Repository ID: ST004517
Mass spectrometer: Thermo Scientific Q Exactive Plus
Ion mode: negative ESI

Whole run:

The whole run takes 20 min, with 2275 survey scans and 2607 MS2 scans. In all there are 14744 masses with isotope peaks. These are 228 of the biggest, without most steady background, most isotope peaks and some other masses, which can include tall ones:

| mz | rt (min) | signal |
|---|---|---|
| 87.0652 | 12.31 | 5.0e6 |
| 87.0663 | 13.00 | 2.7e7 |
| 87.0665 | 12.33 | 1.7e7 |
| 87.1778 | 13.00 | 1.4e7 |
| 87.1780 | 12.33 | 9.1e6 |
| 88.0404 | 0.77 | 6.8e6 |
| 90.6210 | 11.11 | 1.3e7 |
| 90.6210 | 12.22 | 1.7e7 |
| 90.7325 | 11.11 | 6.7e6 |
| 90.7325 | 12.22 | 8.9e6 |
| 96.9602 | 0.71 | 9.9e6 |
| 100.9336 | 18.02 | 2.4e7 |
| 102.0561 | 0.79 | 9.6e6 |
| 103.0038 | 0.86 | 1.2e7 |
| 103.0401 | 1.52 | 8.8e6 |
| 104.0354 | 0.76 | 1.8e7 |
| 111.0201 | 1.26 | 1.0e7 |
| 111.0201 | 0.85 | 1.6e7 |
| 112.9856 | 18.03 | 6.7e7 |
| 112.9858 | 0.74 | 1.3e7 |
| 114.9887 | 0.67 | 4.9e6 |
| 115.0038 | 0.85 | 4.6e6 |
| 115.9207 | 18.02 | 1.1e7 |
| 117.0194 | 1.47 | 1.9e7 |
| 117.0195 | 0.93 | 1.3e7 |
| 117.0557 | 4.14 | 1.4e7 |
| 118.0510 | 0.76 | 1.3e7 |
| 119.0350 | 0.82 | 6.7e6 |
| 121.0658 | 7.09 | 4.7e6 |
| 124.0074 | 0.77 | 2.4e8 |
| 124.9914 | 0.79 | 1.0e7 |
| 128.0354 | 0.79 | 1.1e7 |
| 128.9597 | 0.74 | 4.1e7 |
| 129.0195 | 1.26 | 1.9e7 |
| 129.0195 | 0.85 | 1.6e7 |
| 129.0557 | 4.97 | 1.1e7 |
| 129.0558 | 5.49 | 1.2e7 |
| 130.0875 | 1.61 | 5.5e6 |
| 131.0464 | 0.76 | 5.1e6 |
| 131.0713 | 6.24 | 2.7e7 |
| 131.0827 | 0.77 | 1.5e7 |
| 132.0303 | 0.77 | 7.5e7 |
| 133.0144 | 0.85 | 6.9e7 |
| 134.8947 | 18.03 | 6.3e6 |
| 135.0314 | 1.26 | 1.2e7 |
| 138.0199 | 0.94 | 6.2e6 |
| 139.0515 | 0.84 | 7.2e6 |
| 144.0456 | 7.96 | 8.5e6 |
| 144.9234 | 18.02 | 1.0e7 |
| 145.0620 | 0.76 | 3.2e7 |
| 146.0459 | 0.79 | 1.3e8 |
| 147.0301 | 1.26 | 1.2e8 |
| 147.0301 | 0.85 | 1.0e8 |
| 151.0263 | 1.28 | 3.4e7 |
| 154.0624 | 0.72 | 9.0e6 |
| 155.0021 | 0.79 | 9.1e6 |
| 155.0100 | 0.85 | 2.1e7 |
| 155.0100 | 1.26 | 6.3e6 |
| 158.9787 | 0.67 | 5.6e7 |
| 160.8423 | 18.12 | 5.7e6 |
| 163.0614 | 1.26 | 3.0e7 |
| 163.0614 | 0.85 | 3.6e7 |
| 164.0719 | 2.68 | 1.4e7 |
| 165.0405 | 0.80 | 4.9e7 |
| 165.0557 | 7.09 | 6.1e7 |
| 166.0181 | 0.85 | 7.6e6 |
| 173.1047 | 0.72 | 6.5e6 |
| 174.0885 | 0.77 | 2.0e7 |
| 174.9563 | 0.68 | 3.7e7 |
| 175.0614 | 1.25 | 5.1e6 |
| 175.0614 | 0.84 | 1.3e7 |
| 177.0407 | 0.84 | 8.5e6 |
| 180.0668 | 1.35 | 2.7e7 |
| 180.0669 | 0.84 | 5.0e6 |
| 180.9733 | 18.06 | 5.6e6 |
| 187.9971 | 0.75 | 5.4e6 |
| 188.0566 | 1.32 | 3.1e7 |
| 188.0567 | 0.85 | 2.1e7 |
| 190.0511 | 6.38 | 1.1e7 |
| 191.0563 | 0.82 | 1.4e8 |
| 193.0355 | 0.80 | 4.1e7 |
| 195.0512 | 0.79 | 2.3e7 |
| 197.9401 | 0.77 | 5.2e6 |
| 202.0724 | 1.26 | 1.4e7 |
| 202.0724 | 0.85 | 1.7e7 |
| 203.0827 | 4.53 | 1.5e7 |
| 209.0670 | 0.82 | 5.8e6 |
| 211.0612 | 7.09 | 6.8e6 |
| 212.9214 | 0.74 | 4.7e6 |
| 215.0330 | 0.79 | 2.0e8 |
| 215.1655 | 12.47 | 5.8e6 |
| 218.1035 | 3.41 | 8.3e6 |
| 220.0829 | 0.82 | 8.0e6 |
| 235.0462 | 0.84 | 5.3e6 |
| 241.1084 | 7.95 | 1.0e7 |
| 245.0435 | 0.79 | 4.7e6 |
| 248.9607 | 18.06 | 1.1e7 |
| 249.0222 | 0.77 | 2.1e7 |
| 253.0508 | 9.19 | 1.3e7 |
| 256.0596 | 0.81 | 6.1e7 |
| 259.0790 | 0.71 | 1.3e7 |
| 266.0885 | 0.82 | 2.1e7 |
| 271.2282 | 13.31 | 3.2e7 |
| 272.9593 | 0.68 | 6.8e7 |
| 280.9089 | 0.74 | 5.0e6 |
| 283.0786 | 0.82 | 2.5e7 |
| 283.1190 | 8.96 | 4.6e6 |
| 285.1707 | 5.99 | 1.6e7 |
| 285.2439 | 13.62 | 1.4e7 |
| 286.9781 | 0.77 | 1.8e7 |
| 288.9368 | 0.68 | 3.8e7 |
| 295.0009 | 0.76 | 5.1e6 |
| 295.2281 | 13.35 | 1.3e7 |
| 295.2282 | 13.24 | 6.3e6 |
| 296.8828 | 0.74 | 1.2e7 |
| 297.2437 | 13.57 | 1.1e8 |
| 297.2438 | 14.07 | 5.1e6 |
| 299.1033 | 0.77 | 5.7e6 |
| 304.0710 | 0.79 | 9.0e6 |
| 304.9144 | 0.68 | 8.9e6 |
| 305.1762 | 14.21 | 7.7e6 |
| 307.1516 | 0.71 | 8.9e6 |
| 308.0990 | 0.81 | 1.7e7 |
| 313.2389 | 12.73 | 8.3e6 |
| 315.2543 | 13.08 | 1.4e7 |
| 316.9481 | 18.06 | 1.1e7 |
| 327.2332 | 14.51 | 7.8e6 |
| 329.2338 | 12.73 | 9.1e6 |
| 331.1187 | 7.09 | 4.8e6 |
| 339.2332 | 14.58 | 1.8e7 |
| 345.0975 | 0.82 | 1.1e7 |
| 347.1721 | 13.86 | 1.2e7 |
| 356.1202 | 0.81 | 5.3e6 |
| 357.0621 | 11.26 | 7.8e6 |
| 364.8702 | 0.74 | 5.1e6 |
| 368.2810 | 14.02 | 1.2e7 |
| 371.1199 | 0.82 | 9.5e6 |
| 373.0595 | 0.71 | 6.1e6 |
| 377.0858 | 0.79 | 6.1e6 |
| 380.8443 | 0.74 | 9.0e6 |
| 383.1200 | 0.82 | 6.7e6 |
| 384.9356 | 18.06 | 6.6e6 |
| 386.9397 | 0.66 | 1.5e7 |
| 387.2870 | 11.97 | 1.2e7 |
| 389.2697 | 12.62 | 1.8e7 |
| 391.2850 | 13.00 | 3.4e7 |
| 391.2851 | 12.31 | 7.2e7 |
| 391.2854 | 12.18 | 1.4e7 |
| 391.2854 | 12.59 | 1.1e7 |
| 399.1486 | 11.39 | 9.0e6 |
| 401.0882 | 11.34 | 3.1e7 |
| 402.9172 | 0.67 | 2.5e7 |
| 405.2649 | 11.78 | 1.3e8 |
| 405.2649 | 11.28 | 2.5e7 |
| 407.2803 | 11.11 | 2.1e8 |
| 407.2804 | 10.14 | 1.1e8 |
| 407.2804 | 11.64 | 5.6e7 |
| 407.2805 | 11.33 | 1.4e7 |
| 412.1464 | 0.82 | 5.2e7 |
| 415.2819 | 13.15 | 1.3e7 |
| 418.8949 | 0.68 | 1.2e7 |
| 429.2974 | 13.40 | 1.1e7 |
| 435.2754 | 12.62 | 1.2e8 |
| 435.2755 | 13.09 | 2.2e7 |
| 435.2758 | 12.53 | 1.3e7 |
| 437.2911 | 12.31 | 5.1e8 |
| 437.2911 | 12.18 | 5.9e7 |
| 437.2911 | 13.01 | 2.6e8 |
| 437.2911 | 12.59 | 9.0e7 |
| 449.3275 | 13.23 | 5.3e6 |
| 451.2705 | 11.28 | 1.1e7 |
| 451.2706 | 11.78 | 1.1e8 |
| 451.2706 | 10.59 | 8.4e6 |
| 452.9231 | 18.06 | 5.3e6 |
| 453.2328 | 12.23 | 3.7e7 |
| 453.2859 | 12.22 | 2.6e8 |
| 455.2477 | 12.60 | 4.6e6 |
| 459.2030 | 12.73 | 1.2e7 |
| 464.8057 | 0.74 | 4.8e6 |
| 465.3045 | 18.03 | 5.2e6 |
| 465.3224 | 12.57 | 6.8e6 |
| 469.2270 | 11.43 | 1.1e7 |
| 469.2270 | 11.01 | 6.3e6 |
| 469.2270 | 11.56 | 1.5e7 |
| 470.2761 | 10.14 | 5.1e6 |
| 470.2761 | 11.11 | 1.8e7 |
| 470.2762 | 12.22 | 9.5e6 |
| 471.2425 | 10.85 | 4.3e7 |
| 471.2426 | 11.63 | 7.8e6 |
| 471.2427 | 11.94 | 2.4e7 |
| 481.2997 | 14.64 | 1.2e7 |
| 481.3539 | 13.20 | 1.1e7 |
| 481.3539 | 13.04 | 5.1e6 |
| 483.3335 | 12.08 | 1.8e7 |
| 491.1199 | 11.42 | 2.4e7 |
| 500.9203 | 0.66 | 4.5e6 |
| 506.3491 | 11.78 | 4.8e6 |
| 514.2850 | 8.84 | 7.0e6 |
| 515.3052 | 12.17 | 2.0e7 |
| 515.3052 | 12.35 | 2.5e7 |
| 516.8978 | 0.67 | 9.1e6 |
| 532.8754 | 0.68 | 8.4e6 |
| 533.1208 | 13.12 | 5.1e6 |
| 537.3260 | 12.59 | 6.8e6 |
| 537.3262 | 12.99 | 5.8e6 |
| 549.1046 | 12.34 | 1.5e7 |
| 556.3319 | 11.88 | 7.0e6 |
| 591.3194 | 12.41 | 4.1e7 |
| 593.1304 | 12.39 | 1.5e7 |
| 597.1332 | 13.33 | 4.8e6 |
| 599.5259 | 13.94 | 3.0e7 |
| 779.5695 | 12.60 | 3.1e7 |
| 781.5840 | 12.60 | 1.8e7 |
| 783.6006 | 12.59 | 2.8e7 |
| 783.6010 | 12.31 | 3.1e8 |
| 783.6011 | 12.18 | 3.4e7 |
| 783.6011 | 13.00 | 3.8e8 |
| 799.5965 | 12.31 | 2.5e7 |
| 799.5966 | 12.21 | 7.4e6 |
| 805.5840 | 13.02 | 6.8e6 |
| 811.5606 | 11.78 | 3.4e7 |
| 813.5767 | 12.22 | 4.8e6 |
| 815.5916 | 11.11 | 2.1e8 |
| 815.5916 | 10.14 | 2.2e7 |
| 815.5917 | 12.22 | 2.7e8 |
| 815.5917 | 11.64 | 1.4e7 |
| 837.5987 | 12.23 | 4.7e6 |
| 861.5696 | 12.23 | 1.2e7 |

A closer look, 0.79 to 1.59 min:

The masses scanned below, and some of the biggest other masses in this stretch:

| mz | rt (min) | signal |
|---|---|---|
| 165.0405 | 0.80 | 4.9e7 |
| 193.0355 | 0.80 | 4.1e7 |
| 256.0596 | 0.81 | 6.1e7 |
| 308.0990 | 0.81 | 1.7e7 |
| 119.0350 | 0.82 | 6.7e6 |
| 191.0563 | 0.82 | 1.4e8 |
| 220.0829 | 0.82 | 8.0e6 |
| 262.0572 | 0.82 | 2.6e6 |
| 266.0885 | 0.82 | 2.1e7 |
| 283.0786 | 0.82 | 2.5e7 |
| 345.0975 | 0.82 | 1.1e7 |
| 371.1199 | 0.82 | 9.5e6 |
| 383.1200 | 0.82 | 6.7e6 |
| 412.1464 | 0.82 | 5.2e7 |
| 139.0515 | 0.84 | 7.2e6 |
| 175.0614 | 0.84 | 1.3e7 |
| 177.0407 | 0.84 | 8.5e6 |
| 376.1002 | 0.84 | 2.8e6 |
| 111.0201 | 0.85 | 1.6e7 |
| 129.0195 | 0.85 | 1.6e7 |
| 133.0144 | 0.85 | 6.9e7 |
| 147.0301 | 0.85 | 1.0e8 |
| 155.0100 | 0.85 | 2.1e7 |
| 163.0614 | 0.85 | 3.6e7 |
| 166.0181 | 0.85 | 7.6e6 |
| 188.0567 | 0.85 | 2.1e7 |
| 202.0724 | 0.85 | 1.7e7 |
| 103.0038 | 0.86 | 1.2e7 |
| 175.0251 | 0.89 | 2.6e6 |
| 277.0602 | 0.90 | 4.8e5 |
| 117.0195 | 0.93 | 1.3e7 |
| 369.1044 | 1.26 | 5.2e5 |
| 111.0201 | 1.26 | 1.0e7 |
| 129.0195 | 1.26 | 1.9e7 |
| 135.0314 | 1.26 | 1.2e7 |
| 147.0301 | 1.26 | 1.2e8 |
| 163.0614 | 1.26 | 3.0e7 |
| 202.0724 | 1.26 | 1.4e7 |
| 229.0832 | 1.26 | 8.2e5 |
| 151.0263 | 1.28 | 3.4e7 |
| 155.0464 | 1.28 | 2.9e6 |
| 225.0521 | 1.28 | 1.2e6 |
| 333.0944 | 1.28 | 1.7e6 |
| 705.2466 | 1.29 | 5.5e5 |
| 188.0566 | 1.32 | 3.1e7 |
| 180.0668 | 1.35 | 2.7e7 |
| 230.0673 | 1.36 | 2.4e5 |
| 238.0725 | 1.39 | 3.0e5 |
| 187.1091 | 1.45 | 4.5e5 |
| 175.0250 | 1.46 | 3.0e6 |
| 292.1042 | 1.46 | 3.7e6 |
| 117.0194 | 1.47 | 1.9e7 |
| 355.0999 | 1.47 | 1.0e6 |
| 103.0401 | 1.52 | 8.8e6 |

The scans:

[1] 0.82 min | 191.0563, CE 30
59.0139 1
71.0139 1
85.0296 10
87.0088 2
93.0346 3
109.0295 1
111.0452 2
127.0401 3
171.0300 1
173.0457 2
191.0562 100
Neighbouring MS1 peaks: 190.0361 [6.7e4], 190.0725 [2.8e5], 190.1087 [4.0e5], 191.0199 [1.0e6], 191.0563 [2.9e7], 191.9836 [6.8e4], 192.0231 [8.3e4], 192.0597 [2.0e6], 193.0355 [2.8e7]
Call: [M-H]- of Quinic acid (C7H12O6); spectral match. O=C(O)C1(O)CC(O)C(O)C(O)C1. Belongs to Organic oxygen compounds / Organooxygen compounds.
Annotated peaks:
- m/z 59.0139 C2H3O2- acetate or sugar cross-ring ion
- m/z 71.0139 C3H3O2- (loss of C4H8O4)
- m/z 85.0296 C4H5O2- (loss of C3H6O4)
- m/z 87.0088 C3H3O3- (loss of C4H8O3)
- m/z 93.0346 C6H5O-
- m/z 109.0295 C6H5O2-
- m/z 111.0452 C6H7O2- (loss of CH4O4)
- m/z 127.0401 C6H7O3- (loss of CH2O2 + H2O)
- m/z 173.0457 C7H9O5- (loss of H2O)
- m/z 191.0562 C7H11O6- (precursor)

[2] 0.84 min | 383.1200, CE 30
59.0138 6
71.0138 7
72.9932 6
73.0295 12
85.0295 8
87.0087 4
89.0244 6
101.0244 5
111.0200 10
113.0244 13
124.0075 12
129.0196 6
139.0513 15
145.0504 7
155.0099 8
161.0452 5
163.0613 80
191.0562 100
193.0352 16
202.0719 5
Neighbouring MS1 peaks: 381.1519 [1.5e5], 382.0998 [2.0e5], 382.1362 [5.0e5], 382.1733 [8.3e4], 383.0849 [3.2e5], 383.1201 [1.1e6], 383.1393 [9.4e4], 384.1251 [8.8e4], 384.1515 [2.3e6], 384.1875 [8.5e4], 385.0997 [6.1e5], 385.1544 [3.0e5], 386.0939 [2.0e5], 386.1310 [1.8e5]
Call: Elutes with scan 1, and together they fit one molecule, C7H12O6, as [M-H]- there and [2M-H]- here. So this ion is probably C14H23O12-.
Annotated peaks:
- m/z 59.0138 C2H3O2-
- m/z 71.0138 C3H3O2-
- m/z 72.9932 C2HO3-
- m/z 73.0295 C3H5O2-
- m/z 85.0295 C4H5O2-
- m/z 87.0087 C3H3O3-
- m/z 89.0244 C3H5O3-
- m/z 101.0244 C4H5O3-
- m/z 113.0244 C5H5O3-
- m/z 129.0196 C5H5O4-
- m/z 145.0504 C6H9O4-
- m/z 161.0452 C6H9O5-
- m/z 163.0613 C6H11O5-
- m/z 191.0562 C7H11O6- (loss of C7H12O6)
- m/z 193.0352 C6H9O7- (loss of C8H14O5)

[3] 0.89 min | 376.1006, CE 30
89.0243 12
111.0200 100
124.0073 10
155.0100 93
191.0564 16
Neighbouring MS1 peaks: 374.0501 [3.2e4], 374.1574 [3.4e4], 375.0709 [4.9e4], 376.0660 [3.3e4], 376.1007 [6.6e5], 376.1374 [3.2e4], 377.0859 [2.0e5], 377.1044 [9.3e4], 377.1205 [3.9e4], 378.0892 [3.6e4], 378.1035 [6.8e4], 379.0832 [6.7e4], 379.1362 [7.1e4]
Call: Best ion formula, uncertain: C13H18N3O10-. (p = 0.51).
Annotated peaks:
- m/z 89.0243 C3H5O3-
- m/z 111.0200 C4H3N2O2-
- m/z 155.0100 C5H3N2O4-
- m/z 191.0564 C7H11O6- (loss of C6H7N3O4)

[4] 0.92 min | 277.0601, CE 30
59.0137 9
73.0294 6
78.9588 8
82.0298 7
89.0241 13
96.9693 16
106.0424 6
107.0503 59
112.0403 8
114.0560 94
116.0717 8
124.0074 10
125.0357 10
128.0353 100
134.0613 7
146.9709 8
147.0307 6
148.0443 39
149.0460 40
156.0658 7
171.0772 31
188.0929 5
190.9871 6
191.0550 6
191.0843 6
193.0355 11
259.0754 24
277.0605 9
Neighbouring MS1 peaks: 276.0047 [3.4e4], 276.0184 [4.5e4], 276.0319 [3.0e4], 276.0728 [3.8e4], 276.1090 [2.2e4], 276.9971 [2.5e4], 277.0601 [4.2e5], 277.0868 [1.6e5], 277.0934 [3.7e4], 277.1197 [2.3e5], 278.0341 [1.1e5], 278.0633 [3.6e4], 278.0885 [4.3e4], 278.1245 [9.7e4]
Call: Best ion formula, uncertain: C10H14ClN2O5-. This ion alone may not settle the call. (p = 0.55) The spectrum may be mixed.
Annotated peaks:
- m/z 59.0137 C2H3O2-
- m/z 73.0294 C3H5O2-
- m/z 78.9588 CClO2- (loss of C9H14N2O3)
- m/z 82.0298 C4H4NO- (loss of C6H10ClNO4)
- m/z 89.0241 C3H5O3- (loss of C7H9ClN2O2)
- m/z 96.9693 CH2ClO3- (loss of C9H12N2O2)
- m/z 106.0424 C4H9ClN- (loss of C6H5NO5)
- m/z 107.0503 C7H7O- (loss of C3H7ClN2O4)
- m/z 112.0403 C5H6NO2- (loss of C5H8ClNO3)
- m/z 114.0560 C5H8NO2- (loss of C5H6ClNO3)
- m/z 116.0717 C5H10NO2- (loss of C5H4ClNO3)
- m/z 125.0357 C5H5N2O2- (loss of C5H9ClO3)
- m/z 128.0353 C5H6NO3- (loss of C5H8ClNO2)
- m/z 134.0613 C8H8NO- (loss of C2H6ClNO4)
- m/z 147.0307 C5H7O5- (loss of C5H7ClN2)
- m/z 149.0460 C5H9O5- (loss of C5H5ClN2)
- m/z 156.0658 C7H10NO3- (loss of C3H4ClNO2)
- m/z 171.0772 C7H11N2O3- (loss of C3H3ClO2)
- m/z 188.0929 C8H14NO4- (loss of C2ClNO)
- m/z 190.9871 C5H4ClN2O4- (loss of C5H10O)
- m/z 277.0605 C10H14ClN2O5- (precursor)

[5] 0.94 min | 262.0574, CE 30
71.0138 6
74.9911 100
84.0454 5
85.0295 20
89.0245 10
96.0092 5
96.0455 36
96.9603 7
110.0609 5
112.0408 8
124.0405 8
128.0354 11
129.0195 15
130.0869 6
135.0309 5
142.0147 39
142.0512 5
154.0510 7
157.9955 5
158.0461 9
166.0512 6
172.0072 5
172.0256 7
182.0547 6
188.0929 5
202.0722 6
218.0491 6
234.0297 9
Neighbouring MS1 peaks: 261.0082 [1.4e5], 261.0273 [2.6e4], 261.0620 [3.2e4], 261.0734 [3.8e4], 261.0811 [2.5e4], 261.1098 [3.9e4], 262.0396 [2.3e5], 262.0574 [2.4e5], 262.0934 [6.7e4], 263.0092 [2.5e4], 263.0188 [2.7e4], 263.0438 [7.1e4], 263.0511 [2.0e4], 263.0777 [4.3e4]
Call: Ion formula C9H12NO8-; adduct and structure open. A better scan would help confirm this. (p = 0.97) The spectrum may be mixed.
Annotated peaks:
- m/z 71.0138 C3H3O2- (loss of C6H9NO6)
- m/z 84.0454 C4H6NO- (loss of C5H6O7)
- m/z 85.0295 C4H5O2- (loss of C5H7NO6)
- m/z 89.0245 C3H5O3- (loss of C6H7NO5)
- m/z 96.0092 C4H2NO2- (loss of C5H10O6)
- m/z 96.0455 C5H6NO- (loss of C4H6O7)
- m/z 110.0609 C6H8NO- (loss of C3H4O7)
- m/z 112.0408 C5H6NO2- (loss of C4H6O6)
- m/z 124.0405 C6H6NO2- (loss of C3H6O6)
- m/z 128.0354 C5H6NO3- (loss of C4H6O5)
- m/z 129.0195 C5H5O4- (loss of C4H7NO4)
- m/z 130.0869 C6H12NO2- (loss of C3O6)
- m/z 142.0147 C5H4NO4- (loss of C4H8O4)
- m/z 142.0512 C6H8NO3- (loss of C3H4O5)
- m/z 154.0510 C7H8NO3- (loss of C2H4O5)
- m/z 158.0461 C6H8NO4- (loss of C3H4O4)
- m/z 166.0512 C8H8NO3- (loss of CH4O5)
- m/z 172.0256 C6H6NO5- (loss of C3H6O3)

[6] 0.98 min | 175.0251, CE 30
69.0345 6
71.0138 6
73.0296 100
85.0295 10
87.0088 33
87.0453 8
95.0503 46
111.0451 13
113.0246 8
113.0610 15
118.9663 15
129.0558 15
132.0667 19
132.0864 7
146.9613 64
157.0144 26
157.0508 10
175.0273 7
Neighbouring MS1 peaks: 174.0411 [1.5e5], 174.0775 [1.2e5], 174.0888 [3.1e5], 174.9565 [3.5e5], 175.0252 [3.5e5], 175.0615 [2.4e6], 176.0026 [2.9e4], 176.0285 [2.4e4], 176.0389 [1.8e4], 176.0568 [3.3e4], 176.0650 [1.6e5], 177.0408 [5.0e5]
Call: Ion formula C6H7O6-; adduct and structure open. The spectrum may be mixed.

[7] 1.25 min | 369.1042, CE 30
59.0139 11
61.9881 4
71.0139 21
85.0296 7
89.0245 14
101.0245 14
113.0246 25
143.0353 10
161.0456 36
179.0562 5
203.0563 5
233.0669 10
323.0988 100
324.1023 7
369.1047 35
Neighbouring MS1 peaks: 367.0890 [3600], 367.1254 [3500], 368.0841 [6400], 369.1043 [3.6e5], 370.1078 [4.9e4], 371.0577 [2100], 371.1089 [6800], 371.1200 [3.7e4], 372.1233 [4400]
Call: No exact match. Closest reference: Trehalose, OCC1OC(OC2OC(CO)C(O)C(O)C2O)C(O)C(O)C1O ([M+HCOO]- 387.1144), shifted by -18.0106 (-H2O). 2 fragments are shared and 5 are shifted. That gives C13H21O12-. The formula is firmer than the structure.
Annotated peaks:
- m/z 59.0139 C2H3O2-
- m/z 71.0139 C3H3O2-
- m/z 89.0245 C3H5O3-
- m/z 101.0245 C4H5O3-
- m/z 113.0246 C5H5O3-
- m/z 143.0353 C6H7O4-
- m/z 161.0456 C6H9O5-
- m/z 179.0562 C6H11O6- (loss of C7H10O6)
- m/z 323.0988 C12H19O10- (loss of CH2O2)
- m/z 369.1047 C13H21O12- (precursor)

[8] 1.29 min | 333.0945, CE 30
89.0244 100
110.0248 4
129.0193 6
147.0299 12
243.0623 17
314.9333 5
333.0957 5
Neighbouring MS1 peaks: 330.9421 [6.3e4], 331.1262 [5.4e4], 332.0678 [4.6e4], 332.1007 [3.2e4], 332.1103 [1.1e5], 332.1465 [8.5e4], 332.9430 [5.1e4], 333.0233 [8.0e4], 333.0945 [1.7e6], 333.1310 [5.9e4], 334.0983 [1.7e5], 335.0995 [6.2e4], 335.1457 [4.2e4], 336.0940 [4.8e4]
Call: Best ion formula, uncertain: C12H17N2O9-. (p = 0.60).
Annotated peaks:
- m/z 89.0244 C3H5O3-
- m/z 110.0248 C5H4NO2-
- m/z 129.0193 C5H5O4-
- m/z 147.0299 C5H7O5- (loss of C7H10N2O4)
- m/z 243.0623 C9H11N2O6- (loss of C3H6O3)
- m/z 333.0957 C12H17N2O9- (precursor)

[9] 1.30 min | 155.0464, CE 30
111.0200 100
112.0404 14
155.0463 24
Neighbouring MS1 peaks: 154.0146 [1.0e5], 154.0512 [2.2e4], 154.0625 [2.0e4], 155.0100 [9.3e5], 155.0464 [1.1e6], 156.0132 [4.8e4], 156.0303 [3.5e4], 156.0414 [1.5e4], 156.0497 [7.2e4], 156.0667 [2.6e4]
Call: Likely formula C6H8N2O3 ([M-H]-, ion C6H7N2O3-). (p = 0.93).
Annotated peaks:
- m/z 111.0200 C4H3N2O2- (loss of C2H4O)
- m/z 112.0404 C5H6NO2- (loss of HNCO)
- m/z 155.0463 C6H7N2O3- (precursor)

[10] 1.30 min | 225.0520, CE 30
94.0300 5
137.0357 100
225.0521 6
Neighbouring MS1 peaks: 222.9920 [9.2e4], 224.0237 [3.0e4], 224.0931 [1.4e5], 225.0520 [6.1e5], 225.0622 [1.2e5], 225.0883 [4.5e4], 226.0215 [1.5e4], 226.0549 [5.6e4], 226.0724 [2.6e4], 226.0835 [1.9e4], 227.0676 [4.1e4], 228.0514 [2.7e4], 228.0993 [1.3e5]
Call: Likely formula C9H10N2O5 ([M-H]-, ion C9H9N2O5-). (p = 0.92).
Annotated peaks:
- m/z 94.0300 C5H4NO- (loss of C4H5NO4)
- m/z 137.0357 C6H5N2O2- (loss of C3H4O3)
- m/z 225.0521 C9H9N2O5- (precursor)

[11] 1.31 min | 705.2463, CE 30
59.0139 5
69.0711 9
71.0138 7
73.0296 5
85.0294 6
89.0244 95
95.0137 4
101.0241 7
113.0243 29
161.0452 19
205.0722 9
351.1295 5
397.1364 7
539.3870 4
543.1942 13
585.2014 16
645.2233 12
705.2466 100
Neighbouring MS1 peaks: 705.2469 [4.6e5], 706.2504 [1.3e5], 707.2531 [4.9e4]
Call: Ion formula C27H45O21-; adduct and structure open. (p = 0.98). Likely class: Organooxygen compounds.
Annotated peaks:
- m/z 59.0139 C2H3O2-
- m/z 69.0711 C5H9-
- m/z 71.0138 C3H3O2-
- m/z 73.0296 C3H5O2-
- m/z 85.0294 C4H5O2-
- m/z 89.0244 C3H5O3-
- m/z 95.0137 C5H3O2-
- m/z 101.0241 C4H5O3-
- m/z 113.0243 C5H5O3-
- m/z 161.0452 C6H9O5-
- m/z 205.0722 C8H13O6-
- m/z 351.1295 C14H23O10-
- m/z 543.1942 C21H35O16- (loss of C6H10O5)
- m/z 645.2233 C25H41O19- (loss of C2H4O2)
- m/z 705.2466 C27H45O21- (precursor)

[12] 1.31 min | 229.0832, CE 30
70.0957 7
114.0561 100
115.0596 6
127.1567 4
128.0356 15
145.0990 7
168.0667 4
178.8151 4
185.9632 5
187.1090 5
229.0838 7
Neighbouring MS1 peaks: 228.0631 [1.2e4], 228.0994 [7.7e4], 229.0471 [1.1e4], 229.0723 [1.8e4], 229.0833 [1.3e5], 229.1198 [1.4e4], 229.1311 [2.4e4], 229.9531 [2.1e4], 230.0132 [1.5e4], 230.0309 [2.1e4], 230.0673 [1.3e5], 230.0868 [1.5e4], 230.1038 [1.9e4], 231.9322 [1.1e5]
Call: Likely formula C9H14N2O5 ([M-H]-, ion C9H13N2O5-). (p = 0.93). Likely class: Carboxylic acids and derivatives. A better scan would help confirm this.
Ranked candidates for C9H14N2O5 [M-H]-:
- Aspartyl-proline, NC(CC(=O)O)C(=O)N1CCCC1C(=O)O: 0.12
- other: 0.88
Annotated peaks:
- m/z 114.0561 C5H8NO2- (loss of C4H5NO3)
- m/z 128.0356 C5H6NO3- (loss of C4H7NO2)
- m/z 145.0990 C6H13N2O2- (loss of C3O3)
- m/z 168.0667 C8H10NO3- (loss of CH3NO2)
- m/z 229.0838 C9H13N2O5- (precursor)

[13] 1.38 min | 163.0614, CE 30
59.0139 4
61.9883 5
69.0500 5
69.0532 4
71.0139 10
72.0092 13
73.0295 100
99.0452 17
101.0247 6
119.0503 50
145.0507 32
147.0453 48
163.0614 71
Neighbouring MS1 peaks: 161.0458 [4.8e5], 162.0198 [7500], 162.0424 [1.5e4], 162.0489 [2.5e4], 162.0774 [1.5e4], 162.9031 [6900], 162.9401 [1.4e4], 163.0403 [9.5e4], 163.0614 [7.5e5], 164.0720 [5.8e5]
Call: Ion formula C6H11O5-; adduct and structure open. (p = 0.99).
Annotated peaks:
- m/z 59.0139 C2H3O2- (loss of C4H8O3)
- m/z 71.0139 C3H3O2- (loss of C3H8O3)
- m/z 73.0295 C3H5O2- (loss of C3H6O3)
- m/z 99.0452 C5H7O2- (loss of CH2O2 + H2O)
- m/z 101.0247 C4H5O3- (loss of C2H6O2)
- m/z 145.0507 C6H9O4- (loss of H2O)
- m/z 163.0614 C6H11O5- (precursor)

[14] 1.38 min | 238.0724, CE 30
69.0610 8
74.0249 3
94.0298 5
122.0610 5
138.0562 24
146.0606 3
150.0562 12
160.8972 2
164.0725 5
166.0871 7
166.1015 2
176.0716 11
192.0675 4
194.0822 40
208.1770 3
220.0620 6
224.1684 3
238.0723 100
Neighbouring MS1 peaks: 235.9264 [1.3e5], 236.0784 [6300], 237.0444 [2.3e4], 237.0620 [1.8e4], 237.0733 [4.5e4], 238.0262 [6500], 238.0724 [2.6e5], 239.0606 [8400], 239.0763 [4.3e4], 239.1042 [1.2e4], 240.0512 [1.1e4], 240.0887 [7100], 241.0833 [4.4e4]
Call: Ion formula C11H12NO5-; adduct and structure open. (p = 1.00).
Annotated peaks:
- m/z 74.0249 C2H4NO2- (loss of C9H8O3)
- m/z 94.0298 C5H4NO- (loss of C6H8O4)
- m/z 122.0610 C7H8NO- (loss of C4H4O4)
- m/z 138.0562 C7H8NO2- (loss of C4H4O3)
- m/z 146.0606 C9H8NO- (loss of C2H4O4)
- m/z 150.0562 C8H8NO2- (loss of C3H4O3)
- m/z 164.0725 C9H10NO2- (loss of C2H2O3)
- m/z 166.0871 C9H12NO2- (loss of C2O3)
- m/z 176.0716 C10H10NO2- (loss of CH2O3)
- m/z 192.0675 C10H10NO3- (loss of CH2O2)
- m/z 194.0822 C10H12NO3- (loss of CO2)
- m/z 220.0620 C11H10NO4- (loss of H2O)
- m/z 238.0723 C11H12NO5- (precursor)

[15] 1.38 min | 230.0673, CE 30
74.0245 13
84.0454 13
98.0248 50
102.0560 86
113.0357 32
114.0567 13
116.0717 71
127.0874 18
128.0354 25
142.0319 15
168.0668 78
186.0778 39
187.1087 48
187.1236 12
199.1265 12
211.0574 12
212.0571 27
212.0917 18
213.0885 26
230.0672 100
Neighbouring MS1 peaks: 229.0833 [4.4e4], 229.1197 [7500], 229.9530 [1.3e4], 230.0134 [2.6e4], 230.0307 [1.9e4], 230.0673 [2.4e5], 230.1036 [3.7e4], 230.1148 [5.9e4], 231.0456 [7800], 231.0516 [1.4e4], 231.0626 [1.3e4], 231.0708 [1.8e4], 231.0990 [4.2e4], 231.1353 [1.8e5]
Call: Ion formula C9H12NO6-; adduct and structure open. (p = 1.00). Likely class: Carboxylic acids and derivatives.
Annotated peaks:
- m/z 74.0245 C2H4NO2- (loss of C7H8O4)
- m/z 84.0454 C4H6NO- (loss of C5H6O5)
- m/z 98.0248 C4H4NO2- (loss of C5H8O4)
- m/z 102.0560 C4H8NO2- (loss of C5H4O4)
- m/z 114.0567 C5H8NO2- (loss of C4H4O4)
- m/z 116.0717 C5H10NO2- (loss of C4H2O4)
- m/z 128.0354 C5H6NO3- (loss of C4H6O3)
- m/z 168.0668 C8H10NO3- (loss of CH2O3)
- m/z 186.0778 C8H12NO4- (loss of CO2)
- m/z 212.0571 C9H10NO5- (loss of H2O)
- m/z 230.0672 C9H12NO6- (precursor)

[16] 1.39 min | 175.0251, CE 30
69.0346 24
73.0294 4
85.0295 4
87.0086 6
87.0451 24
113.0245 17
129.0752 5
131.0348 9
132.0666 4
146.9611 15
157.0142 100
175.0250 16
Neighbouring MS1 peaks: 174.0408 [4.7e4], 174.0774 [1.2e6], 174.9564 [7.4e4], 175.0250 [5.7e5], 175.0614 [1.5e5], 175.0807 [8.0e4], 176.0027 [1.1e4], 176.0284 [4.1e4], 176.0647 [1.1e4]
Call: Tricarballylic acid, C6H8O6, [M-H]-, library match (level 2). SMILES O=C(O)CC(CC(=O)O)C(=O)O. Belongs to Organic acids and derivatives > Carboxylic acids and derivatives.
Annotated peaks:
- m/z 69.0346 C4H5O- (loss of C2H2O5)
- m/z 85.0295 C4H5O2- (loss of C2H2O4)
- m/z 87.0451 C4H7O2- (loss of C2O4)
- m/z 113.0245 C5H5O3- (loss of CH2O3)
- m/z 131.0348 C5H7O4- (loss of CO2)
- m/z 157.0142 C6H5O5- (loss of H2O)
- m/z 175.0250 C6H7O6- (precursor)

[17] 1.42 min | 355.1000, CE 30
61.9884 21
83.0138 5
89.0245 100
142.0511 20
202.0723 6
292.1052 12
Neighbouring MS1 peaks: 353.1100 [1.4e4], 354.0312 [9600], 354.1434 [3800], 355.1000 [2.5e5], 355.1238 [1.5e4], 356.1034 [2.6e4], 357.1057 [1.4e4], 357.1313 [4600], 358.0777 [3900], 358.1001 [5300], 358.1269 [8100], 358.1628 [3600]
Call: Precursor ion composition C11H19N2O11-; no structure assigned.
Annotated peaks:
- m/z 83.0138 C4H3O2-
- m/z 89.0245 C3H5O3-
- m/z 142.0511 C6H8NO3-
- m/z 202.0723 C8H12NO5- (loss of C3H7NO6)

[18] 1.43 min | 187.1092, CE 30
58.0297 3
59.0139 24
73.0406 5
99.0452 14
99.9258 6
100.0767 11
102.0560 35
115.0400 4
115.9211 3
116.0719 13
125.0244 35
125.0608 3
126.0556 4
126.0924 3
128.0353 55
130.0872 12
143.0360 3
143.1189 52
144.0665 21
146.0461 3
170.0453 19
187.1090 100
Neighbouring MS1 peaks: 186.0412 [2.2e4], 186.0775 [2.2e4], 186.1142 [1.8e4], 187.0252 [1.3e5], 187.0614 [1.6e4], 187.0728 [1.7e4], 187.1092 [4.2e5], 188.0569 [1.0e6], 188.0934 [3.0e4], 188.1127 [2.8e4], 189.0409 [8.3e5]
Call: Likely formula C8H16N2O3 ([M-H]-, ion C8H15N2O3-). (p = 0.99). Likely class: Carboxylic acids and derivatives.
Ranked candidates for C8H16N2O3 [M-H]-:
- Gly-Leu, CC(C)CC(NC(=O)CN)C(=O)O: 0.29
- Gly-Ile, CCC(C)C(NC(=O)CN)C(=O)O: 0.11
- Ala-Val, CC(N)C(=O)NC(C(=O)O)C(C)C: 0.04
- other: 0.56
Annotated peaks:
- m/z 58.0297 C2H4NO- (loss of C6H11NO2)
- m/z 59.0139 C2H3O2- (loss of C6H12N2O)
- m/z 73.0406 C2H5N2O- (loss of C6H10O2)
- m/z 99.0452 C5H7O2- (loss of C3H8N2O)
- m/z 100.0767 C5H10NO- (loss of C3H5NO2)
- m/z 102.0560 C4H8NO2- (loss of C4H7NO)
- m/z 115.0400 C5H7O3- (loss of C3H8N2)
- m/z 116.0719 C5H10NO2- (loss of C3H5NO)
- m/z 125.0608 C7H9O2- (loss of CH6N2O)
- m/z 126.0556 C6H8NO2- (loss of C2H7NO)
- m/z 126.0924 C7H12NO- (loss of CH3NO2)
- m/z 128.0353 C5H6NO3- (loss of C3H9N)
- m/z 130.0872 C6H12NO2- (loss of C2H3NO)
- m/z 143.1189 C7H15N2O- (loss of CO2)
- m/z 144.0665 C6H10NO3- (loss of C2H5N)
- m/z 187.1090 C8H15N2O3- (precursor)

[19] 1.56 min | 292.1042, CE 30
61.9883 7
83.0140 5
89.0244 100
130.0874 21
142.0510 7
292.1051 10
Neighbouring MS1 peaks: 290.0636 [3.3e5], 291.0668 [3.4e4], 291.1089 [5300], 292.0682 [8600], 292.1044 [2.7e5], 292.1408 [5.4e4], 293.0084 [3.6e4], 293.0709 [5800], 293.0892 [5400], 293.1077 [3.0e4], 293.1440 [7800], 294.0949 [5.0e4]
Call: Likely formula C11H19NO8 ([M-H]-, ion C11H18NO8-). (p = 0.96). Likely class: Organooxygen compounds.
Ranked candidates for C11H19NO8 [M-H]-:
- N-Acetylmuramic acid, CC(=O)NC(C=O)C(OC(C)C(=O)O)C(O)C(O)CO: 0.75
- CC(=O)OC1OC(CO)C(O)C(OC(C)C(=O)O)C1N: 0.03
- other: 0.22
Annotated peaks:
- m/z 83.0140 C4H3O2-
- m/z 89.0244 C3H5O3-
- m/z 130.0874 C6H12NO2- (loss of C5H6O6)
- m/z 142.0510 C6H8NO3- (loss of C5H10O5)
- m/z 292.1051 C11H18NO8- (precursor)

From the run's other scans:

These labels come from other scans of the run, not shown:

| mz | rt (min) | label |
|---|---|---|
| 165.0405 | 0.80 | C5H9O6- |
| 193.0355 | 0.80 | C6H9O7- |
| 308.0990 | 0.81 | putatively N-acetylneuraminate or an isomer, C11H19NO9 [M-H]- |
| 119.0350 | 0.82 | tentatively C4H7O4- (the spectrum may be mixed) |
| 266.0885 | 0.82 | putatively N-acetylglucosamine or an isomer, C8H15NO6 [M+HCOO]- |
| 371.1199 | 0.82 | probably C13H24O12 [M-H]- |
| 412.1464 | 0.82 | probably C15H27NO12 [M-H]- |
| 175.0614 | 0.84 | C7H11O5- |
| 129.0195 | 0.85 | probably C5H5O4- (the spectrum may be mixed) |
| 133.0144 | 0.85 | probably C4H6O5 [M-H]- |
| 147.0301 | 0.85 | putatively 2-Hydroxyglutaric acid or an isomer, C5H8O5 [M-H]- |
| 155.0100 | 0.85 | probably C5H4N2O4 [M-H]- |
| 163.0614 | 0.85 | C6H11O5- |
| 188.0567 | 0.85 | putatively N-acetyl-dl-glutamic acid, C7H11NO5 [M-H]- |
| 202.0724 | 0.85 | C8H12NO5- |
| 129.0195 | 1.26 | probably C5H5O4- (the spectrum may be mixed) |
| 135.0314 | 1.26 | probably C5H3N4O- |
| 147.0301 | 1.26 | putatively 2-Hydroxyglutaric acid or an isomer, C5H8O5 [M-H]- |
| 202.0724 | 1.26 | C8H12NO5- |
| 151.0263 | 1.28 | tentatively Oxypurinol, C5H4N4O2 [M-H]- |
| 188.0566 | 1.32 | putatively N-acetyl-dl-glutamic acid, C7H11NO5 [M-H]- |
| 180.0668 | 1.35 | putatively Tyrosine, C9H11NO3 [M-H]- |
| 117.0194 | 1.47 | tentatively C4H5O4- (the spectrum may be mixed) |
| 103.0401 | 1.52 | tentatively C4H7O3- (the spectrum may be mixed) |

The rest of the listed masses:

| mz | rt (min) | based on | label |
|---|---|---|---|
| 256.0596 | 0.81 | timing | probably [M+Cl]- of the molecule that gives 266.0885 (putatively N-acetylglucosamine or an isomer) |
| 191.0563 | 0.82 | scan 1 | putatively Quinic acid, C7H12O6 [M-H]- |
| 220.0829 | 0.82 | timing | probably [M-H]- of the molecule that gives 266.0885 (putatively N-acetylglucosamine or an isomer) |
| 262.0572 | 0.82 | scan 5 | probably C9H12NO8- (the spectrum may be mixed) |
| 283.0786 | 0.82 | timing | probably [M+NO3]- of the molecule that gives 266.0885 (putatively N-acetylglucosamine or an isomer) |
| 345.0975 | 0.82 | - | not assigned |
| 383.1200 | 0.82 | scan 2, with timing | probably [2M-H]- of the molecule that gives 191.0563 (putatively Quinic acid) |
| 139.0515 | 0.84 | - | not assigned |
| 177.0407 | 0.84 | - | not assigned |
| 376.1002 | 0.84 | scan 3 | tentatively C13H18N3O10- |
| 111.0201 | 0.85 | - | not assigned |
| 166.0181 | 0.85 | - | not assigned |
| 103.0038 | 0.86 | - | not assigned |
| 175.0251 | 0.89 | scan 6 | probably C6H7O6- (the spectrum may be mixed) |
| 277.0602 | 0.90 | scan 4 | tentatively C10H14ClN2O5- (the spectrum may be mixed) |
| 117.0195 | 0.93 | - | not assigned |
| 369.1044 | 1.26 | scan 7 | C13H21O12- |
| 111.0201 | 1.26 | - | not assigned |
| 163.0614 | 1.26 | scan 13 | C6H11O5- |
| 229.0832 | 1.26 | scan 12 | probably C9H14N2O5 [M-H]- |
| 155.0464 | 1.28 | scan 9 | probably C6H8N2O3 [M-H]- |
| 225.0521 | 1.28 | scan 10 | probably C9H10N2O5 [M-H]- |
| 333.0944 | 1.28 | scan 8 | tentatively C12H17N2O9- |
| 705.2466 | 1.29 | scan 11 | C27H45O21- |
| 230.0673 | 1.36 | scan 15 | C9H12NO6- |
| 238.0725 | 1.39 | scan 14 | C11H12NO5- |
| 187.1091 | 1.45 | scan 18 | probably C8H16N2O3 [M-H]- |
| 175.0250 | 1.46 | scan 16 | putatively Tricarballylic acid, C6H8O6 [M-H]- |
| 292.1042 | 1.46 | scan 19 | probably C11H19NO8 [M-H]- |
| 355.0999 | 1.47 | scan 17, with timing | probably [M+NO3]- of the molecule that gives 292.1042 (C11H19NO8) |

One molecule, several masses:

- At 0.82 min, 2 masses probably come from one molecule, putatively Quinic acid (C7H12O6): 191.0563 [M-H]- and 383.1200 [2M-H]-.
- At 0.82 min, 4 masses probably come from one molecule, putatively N-acetylglucosamine or an isomer (C8H15NO6): 266.0885 [M+HCOO]-, 220.0829 [M-H]-, 256.0596 [M+Cl]- and 283.0786 [M+NO3]-.
- At 1.46 min, 2 masses probably come from one molecule, C11H19NO8: 292.1042 [M-H]- and 355.0999 [M+NO3]-.